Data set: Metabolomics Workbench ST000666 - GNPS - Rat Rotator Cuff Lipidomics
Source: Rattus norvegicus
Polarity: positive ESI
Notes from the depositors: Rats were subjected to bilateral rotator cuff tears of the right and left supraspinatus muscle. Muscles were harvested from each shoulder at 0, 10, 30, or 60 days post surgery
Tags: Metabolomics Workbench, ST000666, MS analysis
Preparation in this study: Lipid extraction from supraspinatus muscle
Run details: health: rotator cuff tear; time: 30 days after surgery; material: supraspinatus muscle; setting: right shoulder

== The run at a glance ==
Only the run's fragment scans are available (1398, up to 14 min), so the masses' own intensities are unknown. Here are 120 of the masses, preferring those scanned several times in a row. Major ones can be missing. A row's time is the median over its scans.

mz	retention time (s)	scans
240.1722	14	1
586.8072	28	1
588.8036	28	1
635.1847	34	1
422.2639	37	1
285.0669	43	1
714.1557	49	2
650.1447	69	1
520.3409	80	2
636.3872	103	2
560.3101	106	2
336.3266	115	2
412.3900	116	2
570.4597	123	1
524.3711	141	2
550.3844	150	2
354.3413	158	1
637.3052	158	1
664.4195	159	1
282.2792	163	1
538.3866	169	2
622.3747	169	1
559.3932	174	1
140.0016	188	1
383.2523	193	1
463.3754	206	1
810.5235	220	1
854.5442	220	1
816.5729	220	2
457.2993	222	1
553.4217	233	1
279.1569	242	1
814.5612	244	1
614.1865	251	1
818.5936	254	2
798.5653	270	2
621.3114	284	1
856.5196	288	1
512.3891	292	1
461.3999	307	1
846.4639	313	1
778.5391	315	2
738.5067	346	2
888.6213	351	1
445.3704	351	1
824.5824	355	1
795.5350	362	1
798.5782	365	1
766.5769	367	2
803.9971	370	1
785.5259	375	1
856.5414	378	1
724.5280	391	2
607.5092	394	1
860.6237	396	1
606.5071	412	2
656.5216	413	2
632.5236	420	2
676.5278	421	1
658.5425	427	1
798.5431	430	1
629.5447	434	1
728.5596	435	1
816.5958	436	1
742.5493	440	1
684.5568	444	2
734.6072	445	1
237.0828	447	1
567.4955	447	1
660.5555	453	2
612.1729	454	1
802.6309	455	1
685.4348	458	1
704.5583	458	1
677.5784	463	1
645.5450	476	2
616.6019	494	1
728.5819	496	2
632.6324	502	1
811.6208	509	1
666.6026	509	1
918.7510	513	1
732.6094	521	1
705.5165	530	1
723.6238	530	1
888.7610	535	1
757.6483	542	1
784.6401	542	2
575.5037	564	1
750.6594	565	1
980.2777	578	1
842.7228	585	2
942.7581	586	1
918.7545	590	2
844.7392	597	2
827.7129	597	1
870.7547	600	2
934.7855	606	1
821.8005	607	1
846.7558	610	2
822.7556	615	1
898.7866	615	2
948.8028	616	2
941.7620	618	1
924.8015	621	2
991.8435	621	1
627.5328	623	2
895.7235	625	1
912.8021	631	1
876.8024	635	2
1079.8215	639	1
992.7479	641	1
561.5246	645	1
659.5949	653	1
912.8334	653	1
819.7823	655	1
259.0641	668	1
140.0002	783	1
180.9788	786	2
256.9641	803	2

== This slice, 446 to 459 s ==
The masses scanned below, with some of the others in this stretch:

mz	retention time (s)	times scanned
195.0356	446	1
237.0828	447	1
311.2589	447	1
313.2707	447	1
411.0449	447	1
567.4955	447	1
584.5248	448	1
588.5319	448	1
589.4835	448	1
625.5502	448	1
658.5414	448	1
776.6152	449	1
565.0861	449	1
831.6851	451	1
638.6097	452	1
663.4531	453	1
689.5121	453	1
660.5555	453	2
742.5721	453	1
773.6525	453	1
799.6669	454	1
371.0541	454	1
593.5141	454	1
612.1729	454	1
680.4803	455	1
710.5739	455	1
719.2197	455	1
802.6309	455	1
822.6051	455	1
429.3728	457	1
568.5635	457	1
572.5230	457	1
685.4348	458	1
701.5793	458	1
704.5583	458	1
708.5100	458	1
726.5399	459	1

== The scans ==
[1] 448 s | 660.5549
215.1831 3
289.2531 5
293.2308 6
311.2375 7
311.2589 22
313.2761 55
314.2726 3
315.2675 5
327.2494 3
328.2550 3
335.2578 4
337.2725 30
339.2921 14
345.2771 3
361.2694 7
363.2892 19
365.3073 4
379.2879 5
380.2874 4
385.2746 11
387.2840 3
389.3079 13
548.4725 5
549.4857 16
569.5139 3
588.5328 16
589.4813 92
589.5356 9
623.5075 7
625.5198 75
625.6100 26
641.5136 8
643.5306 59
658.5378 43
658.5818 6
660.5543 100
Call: Neutral losses: NH3 to 643.5306, H2O + NH3 to 625.5198. Tentative composition C41H74NO5+.

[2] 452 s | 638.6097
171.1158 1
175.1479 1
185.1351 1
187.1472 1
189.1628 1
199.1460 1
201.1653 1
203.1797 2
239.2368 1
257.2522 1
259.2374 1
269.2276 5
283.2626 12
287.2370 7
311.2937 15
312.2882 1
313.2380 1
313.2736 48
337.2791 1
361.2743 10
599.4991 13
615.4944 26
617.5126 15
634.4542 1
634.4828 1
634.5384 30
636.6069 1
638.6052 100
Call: Tentative composition C40H80NO4+.

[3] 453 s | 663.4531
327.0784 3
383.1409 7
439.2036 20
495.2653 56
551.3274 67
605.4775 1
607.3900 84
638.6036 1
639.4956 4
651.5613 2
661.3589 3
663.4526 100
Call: Tris(2,4-di-tert-butylphenyl)phosphate, C42H63O4P, [M+H]+, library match (level 2). SMILES CC(C)(C)c1ccc(OP(=O)(Oc2ccc(C(C)(C)C)cc2C(C)(C)C)Oc2ccc(C(C)(C)C)cc2C(C)(C)C)c(C(C)(C)C)c1

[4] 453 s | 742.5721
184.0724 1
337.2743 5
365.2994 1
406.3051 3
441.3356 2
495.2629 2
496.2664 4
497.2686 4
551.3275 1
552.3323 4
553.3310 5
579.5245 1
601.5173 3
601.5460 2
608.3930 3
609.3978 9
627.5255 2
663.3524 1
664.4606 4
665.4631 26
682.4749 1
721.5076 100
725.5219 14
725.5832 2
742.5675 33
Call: Tentative composition C42H81NO7P+. Much of the strong signal is not assigned to this ion.

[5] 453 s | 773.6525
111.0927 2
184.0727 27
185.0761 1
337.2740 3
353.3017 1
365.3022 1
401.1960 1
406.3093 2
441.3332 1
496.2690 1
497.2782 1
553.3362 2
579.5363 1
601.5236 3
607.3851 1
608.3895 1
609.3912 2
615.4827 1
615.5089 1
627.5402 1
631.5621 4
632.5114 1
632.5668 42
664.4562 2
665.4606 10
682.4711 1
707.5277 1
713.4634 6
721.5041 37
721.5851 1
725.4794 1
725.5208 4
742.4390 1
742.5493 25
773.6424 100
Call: [M+H]+ of SM 39:1;O2, C44H89N2O6P (rule-based lipid annotation). Only the total of carbons and double bonds is known.

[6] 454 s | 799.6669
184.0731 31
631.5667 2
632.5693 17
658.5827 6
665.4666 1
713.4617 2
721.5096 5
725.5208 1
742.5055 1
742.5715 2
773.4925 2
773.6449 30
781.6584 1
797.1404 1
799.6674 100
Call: SM 41:2;O2, C46H91N2O6P, [M+H]+; sphingomyelin by its class-specific fragments. Only the total of carbons and double bonds is known.

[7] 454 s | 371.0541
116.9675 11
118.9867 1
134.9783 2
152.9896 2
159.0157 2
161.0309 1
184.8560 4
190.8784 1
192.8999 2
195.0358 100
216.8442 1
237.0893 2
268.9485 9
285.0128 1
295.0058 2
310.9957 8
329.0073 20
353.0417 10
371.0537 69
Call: Likely metal adduct ion.

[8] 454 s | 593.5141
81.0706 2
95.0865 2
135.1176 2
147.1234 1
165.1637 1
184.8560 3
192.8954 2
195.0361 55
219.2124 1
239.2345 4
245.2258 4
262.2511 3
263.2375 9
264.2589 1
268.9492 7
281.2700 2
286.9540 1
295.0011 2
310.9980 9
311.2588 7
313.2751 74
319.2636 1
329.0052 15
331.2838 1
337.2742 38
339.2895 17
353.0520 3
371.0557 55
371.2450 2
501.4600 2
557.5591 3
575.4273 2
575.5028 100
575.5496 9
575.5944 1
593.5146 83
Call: C37H69O5+; most likely C37H68O5 as [M+H]+. No structure assigned. Class: Glycerolipids.

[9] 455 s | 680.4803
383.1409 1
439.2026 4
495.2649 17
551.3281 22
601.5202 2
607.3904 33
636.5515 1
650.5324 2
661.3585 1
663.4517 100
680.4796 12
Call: Elutes with scan 3, and together they fit one molecule, C42H63O4P, as [M+H]+ there and [M+NH4]+ here. Neutral losses: NH3 to 663.4517. [M+NH4]+ of C42H63O4P, probably Tris(2,4-di-tert-butylphenyl)phosphate, CC(C)(C)c1ccc(OP(=O)(Oc2ccc(C(C)(C)C)cc2C(C)(C)C)Oc2ccc(C(C)(C)C)cc2C(C)(C)C)c(C(C)(C)C)c1.
Structure candidates for C42H63O4P [M+NH4]+, most likely first:
- Tris(2,4-di-tert-butylphenyl)phosphate, CC(C)(C)c1ccc(OP(=O)(Oc2ccc(C(C)(C)C)cc2C(C)(C)C)Oc2ccc(C(C)(C)C)cc2C(C)(C)C)c(C(C)(C)C)c1 (0.73)
- tris(3,5-ditert-butylphenyl) phosphate, CC(C)(C)c1cc(OP(=O)(Oc2cc(C(C)(C)C)cc(C(C)(C)C)c2)Oc2cc(C(C)(C)C)cc(C(C)(C)C)c2)cc(C(C)(C)C)c1 (0.04)
- other (0.23)

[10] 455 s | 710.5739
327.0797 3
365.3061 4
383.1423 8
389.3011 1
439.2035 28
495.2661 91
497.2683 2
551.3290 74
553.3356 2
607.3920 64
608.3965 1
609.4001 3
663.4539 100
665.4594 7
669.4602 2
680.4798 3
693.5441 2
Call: Tentative composition C45H76NO5+. This scan alone may not settle the call. Much of the strong signal is not assigned to this ion.

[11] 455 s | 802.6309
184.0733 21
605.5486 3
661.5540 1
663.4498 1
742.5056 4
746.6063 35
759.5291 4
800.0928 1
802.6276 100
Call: Level 3: PC 37:1 | C45H88NO8P | [M+H]+. Only the total of carbons and double bonds is known.

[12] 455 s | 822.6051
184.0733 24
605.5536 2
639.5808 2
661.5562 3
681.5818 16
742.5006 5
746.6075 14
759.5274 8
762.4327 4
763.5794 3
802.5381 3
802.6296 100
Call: Tentative composition C47H85NO8P+. This scan alone may not settle the call.

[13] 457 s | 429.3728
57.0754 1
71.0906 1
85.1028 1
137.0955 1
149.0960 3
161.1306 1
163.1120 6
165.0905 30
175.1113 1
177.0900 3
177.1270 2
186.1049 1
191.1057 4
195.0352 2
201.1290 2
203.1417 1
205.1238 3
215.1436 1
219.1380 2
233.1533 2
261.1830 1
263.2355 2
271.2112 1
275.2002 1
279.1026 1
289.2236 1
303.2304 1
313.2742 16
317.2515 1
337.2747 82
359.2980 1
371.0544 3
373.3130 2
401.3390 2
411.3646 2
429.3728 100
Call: The ion is C29H49O2+. This scan alone may not settle the call.

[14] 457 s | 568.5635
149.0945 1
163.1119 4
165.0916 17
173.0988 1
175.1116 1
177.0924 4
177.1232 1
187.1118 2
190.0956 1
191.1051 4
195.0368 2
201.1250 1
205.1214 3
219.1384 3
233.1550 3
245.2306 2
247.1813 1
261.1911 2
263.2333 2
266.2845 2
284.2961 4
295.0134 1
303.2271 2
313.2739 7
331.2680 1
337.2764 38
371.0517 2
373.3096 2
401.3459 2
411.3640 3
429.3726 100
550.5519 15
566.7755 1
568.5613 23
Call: Neutral losses: H2O to 550.5519. Tentative composition C36H74NO3+. Much of the strong signal is not assigned to this ion.

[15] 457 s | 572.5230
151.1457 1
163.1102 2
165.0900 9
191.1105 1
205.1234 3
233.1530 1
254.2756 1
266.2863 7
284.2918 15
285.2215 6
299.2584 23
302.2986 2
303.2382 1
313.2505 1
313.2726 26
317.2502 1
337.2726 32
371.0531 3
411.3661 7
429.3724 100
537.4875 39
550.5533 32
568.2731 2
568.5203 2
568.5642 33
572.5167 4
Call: DG 15:0_16:0, C34H66O5, [M+NH4]+; diacylglycerol by its class-specific fragments.

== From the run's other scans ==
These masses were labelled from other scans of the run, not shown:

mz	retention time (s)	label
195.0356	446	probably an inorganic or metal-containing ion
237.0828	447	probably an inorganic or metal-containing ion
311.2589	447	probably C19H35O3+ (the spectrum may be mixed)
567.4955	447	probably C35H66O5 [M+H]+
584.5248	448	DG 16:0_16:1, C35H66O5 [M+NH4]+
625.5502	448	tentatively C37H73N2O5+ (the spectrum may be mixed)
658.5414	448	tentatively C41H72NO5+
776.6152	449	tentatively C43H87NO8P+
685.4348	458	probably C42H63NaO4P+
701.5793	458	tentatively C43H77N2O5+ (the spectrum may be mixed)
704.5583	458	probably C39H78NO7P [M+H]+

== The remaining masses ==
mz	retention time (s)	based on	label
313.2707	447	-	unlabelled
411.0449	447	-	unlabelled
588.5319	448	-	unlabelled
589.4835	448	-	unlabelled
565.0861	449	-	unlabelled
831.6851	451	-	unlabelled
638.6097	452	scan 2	tentatively C40H80NO4+
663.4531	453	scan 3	putatively Tris(2,4-di-tert-butylphenyl)phosphate, C42H63O4P [M+H]+, usually a lab contaminant
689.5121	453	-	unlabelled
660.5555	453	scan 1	tentatively C41H74NO5+
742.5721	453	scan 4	tentatively C42H81NO7P+ (the spectrum may be mixed)
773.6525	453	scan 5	SM 39:1;O2, C44H89N2O6P [M+H]+
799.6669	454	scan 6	SM 41:2;O2, C46H91N2O6P [M+H]+
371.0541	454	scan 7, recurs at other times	probably a metal adduct ion (perhaps background, or a peak's tail)
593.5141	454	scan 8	probably C37H68O5 [M+H]+
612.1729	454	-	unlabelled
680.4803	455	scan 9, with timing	probably [M+NH4]+ of the molecule that gives 663.4531 (putatively Tris(2,4-di-tert-butylphenyl)phosphate), usually a lab contaminant
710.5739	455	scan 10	tentatively C45H76NO5+ (the spectrum may be mixed)
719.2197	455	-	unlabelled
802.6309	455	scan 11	PC 37:1, C45H88NO8P [M+H]+
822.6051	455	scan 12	tentatively C47H85NO8P+
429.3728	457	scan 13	probably C29H49O2+
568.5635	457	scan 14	tentatively C36H74NO3+ (the spectrum may be mixed)
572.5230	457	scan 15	DG 15:0_16:0, C34H66O5 [M+NH4]+
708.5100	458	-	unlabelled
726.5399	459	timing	probably [M+Na]+ of the molecule that gives 704.5583 (C39H78NO7P)

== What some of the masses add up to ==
- At 453 s, 2 masses probably come from one molecule, putatively Tris(2,4-di-tert-butylphenyl)phosphate (C42H63O4P), usually a lab contaminant: 663.4531 [M+H]+ and 680.4803 [M+NH4]+.
- At 458 s, 2 masses probably come from one molecule, C39H78NO7P: 704.5583 [M+H]+ and 726.5399 [M+Na]+.